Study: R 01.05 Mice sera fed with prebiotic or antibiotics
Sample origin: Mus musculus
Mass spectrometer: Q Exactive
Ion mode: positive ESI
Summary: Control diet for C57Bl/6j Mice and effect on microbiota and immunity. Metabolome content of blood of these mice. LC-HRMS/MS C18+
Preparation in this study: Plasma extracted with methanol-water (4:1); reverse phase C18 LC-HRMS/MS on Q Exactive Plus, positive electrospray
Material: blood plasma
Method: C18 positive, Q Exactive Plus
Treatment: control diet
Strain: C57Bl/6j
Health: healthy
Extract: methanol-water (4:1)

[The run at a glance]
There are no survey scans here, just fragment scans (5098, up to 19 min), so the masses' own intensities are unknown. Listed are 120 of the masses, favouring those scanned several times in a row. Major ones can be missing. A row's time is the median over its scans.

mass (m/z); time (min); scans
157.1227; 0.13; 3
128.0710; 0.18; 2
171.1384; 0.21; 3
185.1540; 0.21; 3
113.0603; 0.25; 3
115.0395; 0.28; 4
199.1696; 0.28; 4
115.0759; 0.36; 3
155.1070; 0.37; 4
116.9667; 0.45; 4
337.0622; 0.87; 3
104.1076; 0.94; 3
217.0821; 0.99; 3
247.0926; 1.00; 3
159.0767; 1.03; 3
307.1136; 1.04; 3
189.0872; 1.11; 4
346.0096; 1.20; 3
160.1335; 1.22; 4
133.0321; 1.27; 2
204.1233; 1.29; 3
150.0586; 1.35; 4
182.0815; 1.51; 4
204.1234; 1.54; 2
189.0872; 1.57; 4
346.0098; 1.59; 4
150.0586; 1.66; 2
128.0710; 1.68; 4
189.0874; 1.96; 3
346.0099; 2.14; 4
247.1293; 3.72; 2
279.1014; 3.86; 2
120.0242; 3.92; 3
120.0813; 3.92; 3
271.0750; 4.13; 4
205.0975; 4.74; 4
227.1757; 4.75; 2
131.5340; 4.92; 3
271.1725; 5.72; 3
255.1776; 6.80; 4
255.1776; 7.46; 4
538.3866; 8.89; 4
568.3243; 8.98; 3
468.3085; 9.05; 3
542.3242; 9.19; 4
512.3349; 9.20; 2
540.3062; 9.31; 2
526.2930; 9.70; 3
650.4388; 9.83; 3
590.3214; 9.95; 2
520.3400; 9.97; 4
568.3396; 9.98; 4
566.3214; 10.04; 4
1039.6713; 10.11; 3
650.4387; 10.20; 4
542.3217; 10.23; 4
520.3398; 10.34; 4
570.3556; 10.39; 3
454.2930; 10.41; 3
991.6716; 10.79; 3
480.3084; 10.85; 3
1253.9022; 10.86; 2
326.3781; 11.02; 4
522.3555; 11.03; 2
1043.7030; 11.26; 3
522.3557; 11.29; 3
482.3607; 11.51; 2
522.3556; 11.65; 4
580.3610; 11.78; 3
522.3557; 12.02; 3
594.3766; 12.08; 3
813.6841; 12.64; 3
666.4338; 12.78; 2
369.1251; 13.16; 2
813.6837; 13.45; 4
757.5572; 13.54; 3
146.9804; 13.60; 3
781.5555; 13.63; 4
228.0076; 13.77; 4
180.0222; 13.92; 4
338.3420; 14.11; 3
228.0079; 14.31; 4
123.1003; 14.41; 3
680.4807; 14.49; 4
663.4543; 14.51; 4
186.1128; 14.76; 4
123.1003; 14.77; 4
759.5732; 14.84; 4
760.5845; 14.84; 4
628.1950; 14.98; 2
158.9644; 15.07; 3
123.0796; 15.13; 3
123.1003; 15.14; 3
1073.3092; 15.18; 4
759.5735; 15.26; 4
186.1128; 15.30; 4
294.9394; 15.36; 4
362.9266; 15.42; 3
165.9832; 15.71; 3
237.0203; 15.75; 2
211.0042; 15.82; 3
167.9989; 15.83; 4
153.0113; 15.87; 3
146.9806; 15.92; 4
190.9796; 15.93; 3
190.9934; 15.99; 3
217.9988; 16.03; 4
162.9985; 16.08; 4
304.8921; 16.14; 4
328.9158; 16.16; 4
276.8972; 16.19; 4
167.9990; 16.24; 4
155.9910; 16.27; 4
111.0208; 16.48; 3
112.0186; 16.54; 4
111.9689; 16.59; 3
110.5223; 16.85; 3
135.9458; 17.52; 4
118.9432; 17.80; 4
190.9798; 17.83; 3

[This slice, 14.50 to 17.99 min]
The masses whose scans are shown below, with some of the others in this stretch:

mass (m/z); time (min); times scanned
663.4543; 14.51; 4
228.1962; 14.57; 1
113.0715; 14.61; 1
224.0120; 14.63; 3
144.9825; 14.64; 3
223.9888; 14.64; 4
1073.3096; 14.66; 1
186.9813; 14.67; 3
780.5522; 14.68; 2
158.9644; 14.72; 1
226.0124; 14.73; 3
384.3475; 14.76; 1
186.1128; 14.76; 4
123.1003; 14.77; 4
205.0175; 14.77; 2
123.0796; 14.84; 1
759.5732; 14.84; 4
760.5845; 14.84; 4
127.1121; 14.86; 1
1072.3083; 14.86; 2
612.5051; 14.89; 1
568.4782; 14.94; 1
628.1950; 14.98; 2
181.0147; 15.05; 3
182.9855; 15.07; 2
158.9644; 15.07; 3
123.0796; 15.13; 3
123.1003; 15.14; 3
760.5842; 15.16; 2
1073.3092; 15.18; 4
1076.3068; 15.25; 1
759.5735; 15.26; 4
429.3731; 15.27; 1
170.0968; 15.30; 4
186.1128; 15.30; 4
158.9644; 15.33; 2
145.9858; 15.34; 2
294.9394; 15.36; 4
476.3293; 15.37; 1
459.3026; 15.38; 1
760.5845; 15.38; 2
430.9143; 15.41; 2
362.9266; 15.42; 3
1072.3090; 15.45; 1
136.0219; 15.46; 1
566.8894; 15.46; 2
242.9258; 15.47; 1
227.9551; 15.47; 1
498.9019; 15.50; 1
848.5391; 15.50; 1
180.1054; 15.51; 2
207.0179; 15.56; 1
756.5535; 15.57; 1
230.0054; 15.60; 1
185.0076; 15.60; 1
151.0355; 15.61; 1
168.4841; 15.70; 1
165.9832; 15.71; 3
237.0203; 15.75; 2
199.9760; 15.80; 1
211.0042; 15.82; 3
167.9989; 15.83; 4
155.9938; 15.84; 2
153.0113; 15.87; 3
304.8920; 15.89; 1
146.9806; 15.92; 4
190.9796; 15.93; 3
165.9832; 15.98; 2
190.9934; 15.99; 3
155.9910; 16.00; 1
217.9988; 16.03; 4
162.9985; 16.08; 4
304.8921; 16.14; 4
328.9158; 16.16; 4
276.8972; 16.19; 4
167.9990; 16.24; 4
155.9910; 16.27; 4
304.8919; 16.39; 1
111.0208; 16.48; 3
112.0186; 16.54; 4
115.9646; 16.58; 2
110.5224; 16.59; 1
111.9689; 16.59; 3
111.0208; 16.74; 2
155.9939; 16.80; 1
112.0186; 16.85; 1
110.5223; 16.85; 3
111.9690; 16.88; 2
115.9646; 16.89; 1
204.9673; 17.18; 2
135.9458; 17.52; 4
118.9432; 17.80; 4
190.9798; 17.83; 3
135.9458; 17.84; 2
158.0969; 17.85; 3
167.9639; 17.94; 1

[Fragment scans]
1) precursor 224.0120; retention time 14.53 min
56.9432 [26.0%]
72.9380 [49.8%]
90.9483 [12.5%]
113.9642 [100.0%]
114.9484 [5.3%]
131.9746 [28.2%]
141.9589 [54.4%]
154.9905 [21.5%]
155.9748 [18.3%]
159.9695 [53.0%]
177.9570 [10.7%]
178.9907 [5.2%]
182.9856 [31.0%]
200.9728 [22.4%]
Likely inorganic or metal-containing ion. Estimated probability 0.80.

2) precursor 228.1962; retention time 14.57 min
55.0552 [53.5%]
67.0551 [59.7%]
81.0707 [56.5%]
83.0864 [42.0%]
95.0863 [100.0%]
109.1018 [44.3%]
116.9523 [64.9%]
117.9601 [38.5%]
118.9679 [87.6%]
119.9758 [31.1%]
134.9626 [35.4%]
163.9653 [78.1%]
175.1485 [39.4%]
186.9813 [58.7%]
Ion formula probably C13H26NO2+.

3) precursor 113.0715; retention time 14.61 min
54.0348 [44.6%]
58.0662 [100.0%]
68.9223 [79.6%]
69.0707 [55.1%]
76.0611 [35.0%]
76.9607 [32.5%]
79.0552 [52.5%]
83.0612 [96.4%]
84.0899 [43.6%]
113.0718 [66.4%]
Ion formula probably C5H9N2O+. A better scan would help confirm this.

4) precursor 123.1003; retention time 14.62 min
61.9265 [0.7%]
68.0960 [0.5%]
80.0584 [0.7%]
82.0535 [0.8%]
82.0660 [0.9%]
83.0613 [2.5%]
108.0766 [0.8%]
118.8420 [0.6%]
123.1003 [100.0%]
Unassigned.

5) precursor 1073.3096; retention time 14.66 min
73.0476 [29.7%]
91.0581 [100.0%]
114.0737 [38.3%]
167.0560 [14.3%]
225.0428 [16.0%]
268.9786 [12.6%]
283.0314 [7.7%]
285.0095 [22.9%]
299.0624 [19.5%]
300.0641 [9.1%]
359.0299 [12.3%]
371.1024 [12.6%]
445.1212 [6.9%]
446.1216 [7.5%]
Likely siloxane background ion. A better scan would help confirm this. Estimated probability 0.93.

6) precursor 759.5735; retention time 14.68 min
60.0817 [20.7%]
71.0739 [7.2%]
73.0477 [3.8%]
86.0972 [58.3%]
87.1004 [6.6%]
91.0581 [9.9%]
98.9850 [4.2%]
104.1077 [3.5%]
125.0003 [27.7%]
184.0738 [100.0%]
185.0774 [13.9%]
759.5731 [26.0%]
Likely the lipid PC 34:2 (C42H80NO8P, [M+H]+). What was isolated is the M+1 isotope of that ion. Estimated probability 0.86.

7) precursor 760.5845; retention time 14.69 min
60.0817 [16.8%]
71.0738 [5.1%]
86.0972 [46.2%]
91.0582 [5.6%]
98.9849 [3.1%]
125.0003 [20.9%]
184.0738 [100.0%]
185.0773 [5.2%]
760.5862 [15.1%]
Lipid: PC 34:1 (C42H82NO8P, [M+H]+).
Fragment ions:
  60.0817 C3H10N+
  86.0972 C5H12N+
  125.0003 C2H6O4P+
  184.0738 C5H15NO4P+
  760.5862 precursor

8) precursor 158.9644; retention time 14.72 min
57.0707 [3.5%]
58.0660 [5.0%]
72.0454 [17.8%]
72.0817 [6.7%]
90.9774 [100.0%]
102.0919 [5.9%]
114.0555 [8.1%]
No annotation.

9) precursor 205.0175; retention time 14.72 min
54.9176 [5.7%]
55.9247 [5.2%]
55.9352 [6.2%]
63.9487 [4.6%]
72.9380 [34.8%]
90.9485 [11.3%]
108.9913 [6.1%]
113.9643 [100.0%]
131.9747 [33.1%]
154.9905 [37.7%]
Likely inorganic or metal-containing ion. Estimated probability 0.80.

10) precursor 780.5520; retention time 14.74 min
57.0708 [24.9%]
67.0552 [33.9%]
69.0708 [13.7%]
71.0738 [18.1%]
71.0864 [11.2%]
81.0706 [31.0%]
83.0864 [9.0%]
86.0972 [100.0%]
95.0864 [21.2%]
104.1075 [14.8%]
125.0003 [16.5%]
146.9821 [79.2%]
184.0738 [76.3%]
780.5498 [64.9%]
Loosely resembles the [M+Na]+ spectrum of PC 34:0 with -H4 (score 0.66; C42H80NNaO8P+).

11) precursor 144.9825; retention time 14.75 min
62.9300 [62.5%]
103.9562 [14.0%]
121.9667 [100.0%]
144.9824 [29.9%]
Likely inorganic or metal-containing ion. Estimated probability 0.80.

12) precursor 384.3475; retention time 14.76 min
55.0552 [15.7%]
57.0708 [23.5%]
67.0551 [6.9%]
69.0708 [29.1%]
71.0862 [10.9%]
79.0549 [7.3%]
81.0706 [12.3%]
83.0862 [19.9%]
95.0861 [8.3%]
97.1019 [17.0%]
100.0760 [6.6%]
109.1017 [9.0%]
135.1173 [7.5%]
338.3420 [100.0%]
Likely formula C23H45NO3 ([M+H]+, ion C23H46NO3+). Estimated probability 0.95. Likely class: Fatty Acyls.
Fragment ions:
  55.0552 C4H7+
  57.0708 C4H9+
  67.0551 C5H7+
  69.0708 C5H9+
  71.0862 C5H11+
  79.0549 C6H7+
  81.0706 C6H9+
  83.0862 C6H11+
  95.0861 C7H11+
  97.1019 C7H13+
  100.0760 C5H10NO+
  109.1017 C8H13+
  135.1173 C10H15+
  338.3420 C22H44NO+ (CH2O2 lost)

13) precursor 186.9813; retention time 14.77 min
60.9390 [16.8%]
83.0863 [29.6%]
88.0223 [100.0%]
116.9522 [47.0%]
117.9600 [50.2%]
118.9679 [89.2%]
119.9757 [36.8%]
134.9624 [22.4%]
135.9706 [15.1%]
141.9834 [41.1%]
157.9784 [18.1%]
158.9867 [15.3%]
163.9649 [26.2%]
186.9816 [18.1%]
Likely inorganic or metal-containing ion. Estimated probability 0.80.

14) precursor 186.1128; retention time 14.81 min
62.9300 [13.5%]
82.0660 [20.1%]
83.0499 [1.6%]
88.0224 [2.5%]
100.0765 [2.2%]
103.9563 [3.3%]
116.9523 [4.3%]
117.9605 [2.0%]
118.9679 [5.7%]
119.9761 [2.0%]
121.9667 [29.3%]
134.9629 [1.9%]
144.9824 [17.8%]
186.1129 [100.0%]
Likely inorganic or metal-containing ion. A better scan would help confirm this. Estimated probability 0.78.

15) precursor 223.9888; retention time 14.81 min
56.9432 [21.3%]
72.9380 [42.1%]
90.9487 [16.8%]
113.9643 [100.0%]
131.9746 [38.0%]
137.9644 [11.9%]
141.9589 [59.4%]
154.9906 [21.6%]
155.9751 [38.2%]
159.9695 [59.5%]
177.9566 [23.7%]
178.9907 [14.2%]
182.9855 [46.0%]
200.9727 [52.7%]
Likely inorganic or metal-containing ion. Estimated probability 0.80.

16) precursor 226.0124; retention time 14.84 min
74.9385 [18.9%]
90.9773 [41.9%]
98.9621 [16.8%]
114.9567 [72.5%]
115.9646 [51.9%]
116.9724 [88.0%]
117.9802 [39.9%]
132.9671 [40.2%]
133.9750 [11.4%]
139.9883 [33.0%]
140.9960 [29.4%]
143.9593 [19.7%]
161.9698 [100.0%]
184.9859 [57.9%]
Likely inorganic or metal-containing ion. Estimated probability 0.80.

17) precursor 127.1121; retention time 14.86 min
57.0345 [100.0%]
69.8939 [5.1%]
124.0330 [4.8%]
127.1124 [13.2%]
Likely formula C8H14O ([M+H]+, ion C8H15O+). Estimated probability 0.80.
Fragment ions:
  57.0345 C3H5O+ (C5H10 lost)
  127.1124 precursor

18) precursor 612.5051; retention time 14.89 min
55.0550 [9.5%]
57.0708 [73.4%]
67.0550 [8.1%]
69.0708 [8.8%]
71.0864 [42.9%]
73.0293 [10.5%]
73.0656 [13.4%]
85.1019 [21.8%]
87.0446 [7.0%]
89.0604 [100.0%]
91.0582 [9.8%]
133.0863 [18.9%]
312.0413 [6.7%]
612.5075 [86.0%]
[M+NH4]+ of C32H66O9; a weak lead is CCCCCCCCCCCCOCCOCCOCCOCCOCCOCCOCCOCCOCCCC or something close to it. Estimated probability 0.64. Likely class: Organooxygen compounds.
Fragment ions:
  55.0550 C4H7+
  57.0708 C4H9+
  67.0550 C5H7+
  69.0708 C5H9+
  71.0864 C5H11+
  73.0293 C3H5O2+
  73.0656 C4H9O+
  85.1019 C6H13+
  87.0446 C4H7O2+
  612.5075 precursor

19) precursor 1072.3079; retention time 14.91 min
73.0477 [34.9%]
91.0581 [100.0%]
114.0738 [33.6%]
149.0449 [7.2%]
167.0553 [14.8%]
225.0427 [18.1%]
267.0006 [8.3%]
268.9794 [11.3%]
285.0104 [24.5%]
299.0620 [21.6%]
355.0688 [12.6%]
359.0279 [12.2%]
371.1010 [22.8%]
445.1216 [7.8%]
Likely siloxane background ion. Estimated probability 0.95.

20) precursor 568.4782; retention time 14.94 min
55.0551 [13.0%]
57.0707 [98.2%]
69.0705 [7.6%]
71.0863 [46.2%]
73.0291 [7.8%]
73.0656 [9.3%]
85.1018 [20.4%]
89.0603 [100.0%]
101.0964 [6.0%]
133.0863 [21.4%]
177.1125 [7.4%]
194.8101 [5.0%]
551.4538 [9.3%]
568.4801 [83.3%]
[M+NH4]+ of C30H62O8; a weak lead is CCCCCCCCCCCCOCCOCCOCCOCCOCCOCCOCCOCCCC or something close to it. Estimated probability 0.59. Likely class: Organooxygen compounds.
Fragment ions:
  55.0551 C4H7+
  57.0707 C4H9+
  69.0705 C5H9+
  71.0863 C5H11+
  73.0291 C3H5O2+
  73.0656 C4H9O+
  85.1018 C6H13+
  101.0964 C6H13O+
  551.4538 C30H63O8+ (NH3 lost)
  568.4801 precursor

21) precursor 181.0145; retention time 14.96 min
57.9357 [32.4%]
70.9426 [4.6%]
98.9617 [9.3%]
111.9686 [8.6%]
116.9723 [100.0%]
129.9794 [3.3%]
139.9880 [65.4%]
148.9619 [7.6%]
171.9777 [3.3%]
Likely inorganic or metal-containing ion. Estimated probability 0.80.

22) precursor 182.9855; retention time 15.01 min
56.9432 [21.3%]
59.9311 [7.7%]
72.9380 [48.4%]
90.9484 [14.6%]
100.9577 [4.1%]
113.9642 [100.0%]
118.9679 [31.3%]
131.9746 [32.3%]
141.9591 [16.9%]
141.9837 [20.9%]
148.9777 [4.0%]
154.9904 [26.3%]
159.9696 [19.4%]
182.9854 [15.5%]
Likely inorganic or metal-containing ion. Estimated probability 0.80.

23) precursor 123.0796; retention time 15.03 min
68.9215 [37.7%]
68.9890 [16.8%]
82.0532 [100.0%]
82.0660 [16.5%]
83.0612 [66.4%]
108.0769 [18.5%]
No confident match or formula.

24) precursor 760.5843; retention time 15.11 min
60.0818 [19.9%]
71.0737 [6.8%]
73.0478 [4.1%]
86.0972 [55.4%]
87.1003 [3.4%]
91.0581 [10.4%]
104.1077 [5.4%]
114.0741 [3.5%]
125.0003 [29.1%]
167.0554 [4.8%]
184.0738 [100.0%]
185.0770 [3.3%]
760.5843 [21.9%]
[M+H]+ of PC 34:1, C42H82NO8P (rule-based lipid annotation).
Fragment ions:
  60.0818 C3H10N+
  86.0972 C5H12N+
  104.1077 C5H14NO+
  125.0003 C2H6O4P+
  184.0738 C5H15NO4P+
  760.5843 precursor

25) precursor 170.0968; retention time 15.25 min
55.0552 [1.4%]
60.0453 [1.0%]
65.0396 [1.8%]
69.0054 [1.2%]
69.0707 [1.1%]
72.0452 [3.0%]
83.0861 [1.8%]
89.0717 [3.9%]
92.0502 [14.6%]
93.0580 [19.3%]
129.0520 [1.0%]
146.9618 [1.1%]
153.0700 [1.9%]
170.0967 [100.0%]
Composition C12H12N+; not identified further. Estimated probability 1.00. Likely class: Benzene and substituted derivatives.
Fragment ions:
  55.0552 C4H7+
  65.0396 C5H5+
  92.0502 C6H6N+ (C6H6 lost)
  93.0580 C6H7N+•
  153.0700 C12H9+ (NH3 lost)
  170.0967 precursor

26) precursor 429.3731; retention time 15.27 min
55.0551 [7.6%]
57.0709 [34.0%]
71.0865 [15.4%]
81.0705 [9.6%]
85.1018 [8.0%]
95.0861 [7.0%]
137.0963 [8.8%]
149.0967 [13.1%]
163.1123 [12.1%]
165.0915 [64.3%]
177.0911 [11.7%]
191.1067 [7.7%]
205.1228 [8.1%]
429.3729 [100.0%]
Composition C29H49O2+; not identified further. Estimated probability 0.98. Likely class: Prenol lipids.
Fragment ions:
  55.0551 C4H7+
  57.0709 C4H9+
  71.0865 C5H11+
  81.0705 C6H9+
  85.1018 C6H13+
  95.0861 C7H11+
  137.0963 C9H13O+
  149.0967 C10H13O+
  163.1123 C11H15O+
  165.0915 C10H13O2+
  177.0911 C11H13O2+
  191.1067 C12H15O2+
  205.1228 C13H17O2+
  429.3729 precursor
Structure candidates for C29H48O2 [M+H]+, most likely first:
  Cc1c(C)c2c(c(C)c1O)CCC(C)(C=CCC(C)CCCC(C)CCCC(C)C)O2, p=26%
  something else, p=74%

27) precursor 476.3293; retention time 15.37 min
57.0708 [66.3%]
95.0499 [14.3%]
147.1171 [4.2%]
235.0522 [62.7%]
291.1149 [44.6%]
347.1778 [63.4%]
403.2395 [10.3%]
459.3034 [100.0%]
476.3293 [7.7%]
[M+NH4]+ of C28H43O3P; best candidate, uncertain: bis(2,4-ditert-butylphenyl) hydrogen phosphite, CC(C)(C)c1ccc(OP(O)Oc2ccc(C(C)(C)C)cc2C(C)(C)C)c(C(C)(C)C)c1. Estimated probability 0.54. Likely class: Benzene and substituted derivatives.
Fragment ions:
  57.0708 C4H9+
  147.1171 C11H15+
  235.0522 C12H12O3P+
  291.1149 C16H20O3P+
  347.1778 C20H28O3P+
  459.3034 C28H44O3P+ (NH3 lost)
  476.3293 precursor
Structure candidates for C28H43O3P [M+NH4]+, most likely first:
  bis(2,4-ditert-butylphenyl) hydrogen phosphite, CC(C)(C)c1ccc(OP(O)Oc2ccc(C(C)(C)C)cc2C(C)(C)C)c(C(C)(C)C)c1, p=54%
  something else, p=46%

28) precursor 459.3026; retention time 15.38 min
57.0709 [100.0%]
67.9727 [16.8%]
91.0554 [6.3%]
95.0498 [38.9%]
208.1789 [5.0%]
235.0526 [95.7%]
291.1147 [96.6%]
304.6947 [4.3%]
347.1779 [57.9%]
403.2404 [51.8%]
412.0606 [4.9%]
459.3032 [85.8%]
Appears at about the same time as scan 27, and together they fit one molecule, C28H43O3P, as [M+NH4]+ there and [M+H]+ here. That would make the ion C28H44O3P+.
Fragment ions:
  57.0709 C4H9+
  91.0554 C7H7+
  235.0526 C12H12O3P+
  291.1147 C16H20O3P+
  347.1779 C20H28O3P+
  403.2404 C24H36O3P+ (C4H8 lost)
  459.3032 precursor

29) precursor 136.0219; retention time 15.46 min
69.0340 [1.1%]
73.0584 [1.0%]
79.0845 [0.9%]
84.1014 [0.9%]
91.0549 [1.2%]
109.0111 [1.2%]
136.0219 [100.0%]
Ion formula probably C7H6NS+.

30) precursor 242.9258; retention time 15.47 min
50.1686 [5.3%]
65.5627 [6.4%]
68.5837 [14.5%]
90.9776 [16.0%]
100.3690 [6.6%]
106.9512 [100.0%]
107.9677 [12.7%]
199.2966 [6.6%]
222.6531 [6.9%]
Likely inorganic or metal-containing ion. Estimated probability 0.80.

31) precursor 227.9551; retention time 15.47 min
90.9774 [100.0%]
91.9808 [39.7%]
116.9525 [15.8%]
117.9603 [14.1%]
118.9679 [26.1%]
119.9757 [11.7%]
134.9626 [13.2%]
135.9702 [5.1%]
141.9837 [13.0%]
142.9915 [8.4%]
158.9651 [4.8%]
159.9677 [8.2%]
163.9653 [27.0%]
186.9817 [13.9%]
Likely inorganic or metal-containing ion. Estimated probability 0.80.

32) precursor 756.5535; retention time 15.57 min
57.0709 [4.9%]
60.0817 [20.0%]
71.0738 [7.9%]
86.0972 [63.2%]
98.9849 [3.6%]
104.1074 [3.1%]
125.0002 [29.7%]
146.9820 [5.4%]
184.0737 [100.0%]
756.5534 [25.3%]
Lipid PC 34:3 (C42H78NO8P, [M+H]+); chains and positions are not fixed. Estimated probability 0.99.
Fragment ions:
  57.0709 C4H9+
  60.0817 C3H10N+
  86.0972 C5H12N+
  125.0002 C2H6O4P+
  184.0737 C5H15NO4P+
  756.5534 precursor

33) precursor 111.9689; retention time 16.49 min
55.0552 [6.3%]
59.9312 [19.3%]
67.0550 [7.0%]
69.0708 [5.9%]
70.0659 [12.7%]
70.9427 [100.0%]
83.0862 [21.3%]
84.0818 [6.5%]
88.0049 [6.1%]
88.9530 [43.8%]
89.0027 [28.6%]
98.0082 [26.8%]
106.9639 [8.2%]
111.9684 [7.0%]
Likely inorganic or metal-containing ion. A better scan would help confirm this. Estimated probability 0.74.

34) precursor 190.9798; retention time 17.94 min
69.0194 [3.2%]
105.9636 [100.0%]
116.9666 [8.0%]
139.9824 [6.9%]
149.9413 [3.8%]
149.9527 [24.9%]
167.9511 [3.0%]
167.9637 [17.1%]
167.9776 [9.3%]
Likely inorganic or metal-containing ion. Estimated probability 0.80.

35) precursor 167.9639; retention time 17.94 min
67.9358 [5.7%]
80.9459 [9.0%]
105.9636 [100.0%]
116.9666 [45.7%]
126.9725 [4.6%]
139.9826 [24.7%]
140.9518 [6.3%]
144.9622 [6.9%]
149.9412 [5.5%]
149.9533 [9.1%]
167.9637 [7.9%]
Likely inorganic or metal-containing ion. Estimated probability 0.80.

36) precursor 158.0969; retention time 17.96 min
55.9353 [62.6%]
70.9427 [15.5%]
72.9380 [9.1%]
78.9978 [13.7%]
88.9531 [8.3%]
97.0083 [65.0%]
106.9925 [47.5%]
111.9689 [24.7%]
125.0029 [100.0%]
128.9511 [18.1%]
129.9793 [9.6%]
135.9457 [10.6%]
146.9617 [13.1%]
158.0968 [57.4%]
Unknown.

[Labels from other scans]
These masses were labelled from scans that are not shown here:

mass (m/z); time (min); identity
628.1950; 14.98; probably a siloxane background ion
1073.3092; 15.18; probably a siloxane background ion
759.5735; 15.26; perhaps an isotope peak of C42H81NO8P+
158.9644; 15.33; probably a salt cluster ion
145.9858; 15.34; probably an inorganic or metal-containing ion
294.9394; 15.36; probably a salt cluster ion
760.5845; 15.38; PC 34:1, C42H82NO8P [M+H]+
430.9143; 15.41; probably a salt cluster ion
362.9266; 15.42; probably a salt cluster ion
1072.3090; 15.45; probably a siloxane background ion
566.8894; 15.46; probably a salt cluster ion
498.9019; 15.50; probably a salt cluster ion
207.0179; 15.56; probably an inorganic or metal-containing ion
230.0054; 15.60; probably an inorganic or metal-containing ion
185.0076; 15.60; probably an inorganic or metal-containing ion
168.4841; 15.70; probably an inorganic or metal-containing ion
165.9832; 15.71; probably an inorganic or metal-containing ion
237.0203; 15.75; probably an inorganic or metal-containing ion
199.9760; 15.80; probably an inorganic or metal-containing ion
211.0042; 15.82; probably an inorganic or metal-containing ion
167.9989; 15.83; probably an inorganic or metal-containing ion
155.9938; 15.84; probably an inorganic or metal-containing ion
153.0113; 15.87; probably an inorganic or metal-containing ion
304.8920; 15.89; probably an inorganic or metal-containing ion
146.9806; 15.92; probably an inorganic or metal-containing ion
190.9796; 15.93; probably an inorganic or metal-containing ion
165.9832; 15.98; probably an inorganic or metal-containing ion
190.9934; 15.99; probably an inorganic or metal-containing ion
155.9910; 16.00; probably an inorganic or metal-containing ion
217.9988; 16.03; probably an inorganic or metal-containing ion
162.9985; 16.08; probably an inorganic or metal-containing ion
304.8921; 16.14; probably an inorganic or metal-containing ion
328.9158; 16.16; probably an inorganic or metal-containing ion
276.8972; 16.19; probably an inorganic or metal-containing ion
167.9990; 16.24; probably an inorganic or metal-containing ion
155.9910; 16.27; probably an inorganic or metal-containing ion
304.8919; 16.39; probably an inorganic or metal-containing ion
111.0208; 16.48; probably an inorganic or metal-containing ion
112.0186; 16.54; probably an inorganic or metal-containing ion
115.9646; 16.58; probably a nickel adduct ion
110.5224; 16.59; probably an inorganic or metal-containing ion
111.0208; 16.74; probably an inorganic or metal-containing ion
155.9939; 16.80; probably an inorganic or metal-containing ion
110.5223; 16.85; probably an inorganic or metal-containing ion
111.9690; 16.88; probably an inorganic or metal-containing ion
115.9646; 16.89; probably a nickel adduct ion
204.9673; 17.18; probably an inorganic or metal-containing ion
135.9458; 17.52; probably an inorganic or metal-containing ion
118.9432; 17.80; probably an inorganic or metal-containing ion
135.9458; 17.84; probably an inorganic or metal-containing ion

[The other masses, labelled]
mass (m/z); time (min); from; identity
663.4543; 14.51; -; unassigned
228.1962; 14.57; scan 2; tentatively C13H26NO2+
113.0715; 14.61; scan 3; tentatively C5H9N2O+
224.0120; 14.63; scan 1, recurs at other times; probably an inorganic or metal-containing ion (perhaps background, or a peak's tail)
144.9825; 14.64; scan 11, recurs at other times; probably an inorganic or metal-containing ion (perhaps background, or a peak's tail)
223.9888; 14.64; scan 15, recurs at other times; probably an inorganic or metal-containing ion (perhaps background, or a peak's tail)
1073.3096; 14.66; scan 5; probably a siloxane background ion
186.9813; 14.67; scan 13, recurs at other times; probably an inorganic or metal-containing ion (perhaps background, or a peak's tail)
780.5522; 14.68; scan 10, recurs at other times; unassigned (perhaps background, or a peak's tail)
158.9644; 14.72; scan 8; unassigned
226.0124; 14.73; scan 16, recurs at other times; probably an inorganic or metal-containing ion (perhaps background, or a peak's tail)
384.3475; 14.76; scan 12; probably C23H45NO3 [M+H]+
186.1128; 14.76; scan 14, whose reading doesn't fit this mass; unassigned
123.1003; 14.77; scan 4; unassigned
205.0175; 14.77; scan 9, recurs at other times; probably an inorganic or metal-containing ion (perhaps background, or a peak's tail)
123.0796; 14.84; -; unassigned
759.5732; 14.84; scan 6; perhaps an isotope peak of C42H81NO8P+
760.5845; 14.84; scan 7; PC 34:1, C42H82NO8P [M+H]+
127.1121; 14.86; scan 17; probably C8H14O [M+H]+
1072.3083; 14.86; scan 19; probably a siloxane background ion
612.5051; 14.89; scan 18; tentatively CCCCCCCCCCCCOCCOCCOCCOCCOCCOCCOCCOCCOCCCC or an isomer, C32H66O9 [M+NH4]+, usually a lab contaminant
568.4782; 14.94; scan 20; tentatively CCCCCCCCCCCCOCCOCCOCCOCCOCCOCCOCCOCCCC or an isomer, C30H62O8 [M+NH4]+, usually a lab contaminant
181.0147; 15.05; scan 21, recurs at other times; probably an inorganic or metal-containing ion (perhaps background, or a peak's tail)
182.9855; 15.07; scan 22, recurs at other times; probably an inorganic or metal-containing ion (perhaps background, or a peak's tail)
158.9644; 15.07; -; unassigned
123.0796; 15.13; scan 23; unassigned
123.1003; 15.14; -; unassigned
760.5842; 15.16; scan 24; PC 34:1, C42H82NO8P [M+H]+
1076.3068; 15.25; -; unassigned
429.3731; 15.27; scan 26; C29H49O2+
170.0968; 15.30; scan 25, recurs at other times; C12H12N+ (perhaps background, or a peak's tail)
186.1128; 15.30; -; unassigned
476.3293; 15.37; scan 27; tentatively bis(2,4-ditert-butylphenyl) hydrogen phosphite, C28H43O3P [M+NH4]+, usually a lab contaminant
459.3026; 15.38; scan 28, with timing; probably [M+H]+ of the molecule that gives 476.3293 (C28H43O3P), usually a lab contaminant
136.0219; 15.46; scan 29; tentatively C7H6NS+
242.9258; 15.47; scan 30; probably an inorganic or metal-containing ion
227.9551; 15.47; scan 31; probably an inorganic or metal-containing ion
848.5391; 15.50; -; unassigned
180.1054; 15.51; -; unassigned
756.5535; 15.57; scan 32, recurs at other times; PC 34:3, C42H78NO8P [M+H]+ (perhaps background, or a peak's tail)
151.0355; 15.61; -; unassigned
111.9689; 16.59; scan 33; probably an inorganic or metal-containing ion
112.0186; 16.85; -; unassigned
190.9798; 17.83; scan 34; probably an inorganic or metal-containing ion
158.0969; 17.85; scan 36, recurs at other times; unassigned (perhaps background, or a peak's tail)
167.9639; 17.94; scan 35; probably an inorganic or metal-containing ion

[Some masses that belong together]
- At 15.37 min, 2 masses probably come from one molecule, tentatively bis(2,4-ditert-butylphenyl) hydrogen phosphite (C28H43O3P), usually a lab contaminant: 476.3293 [M+NH4]+ and 459.3026 [M+H]+.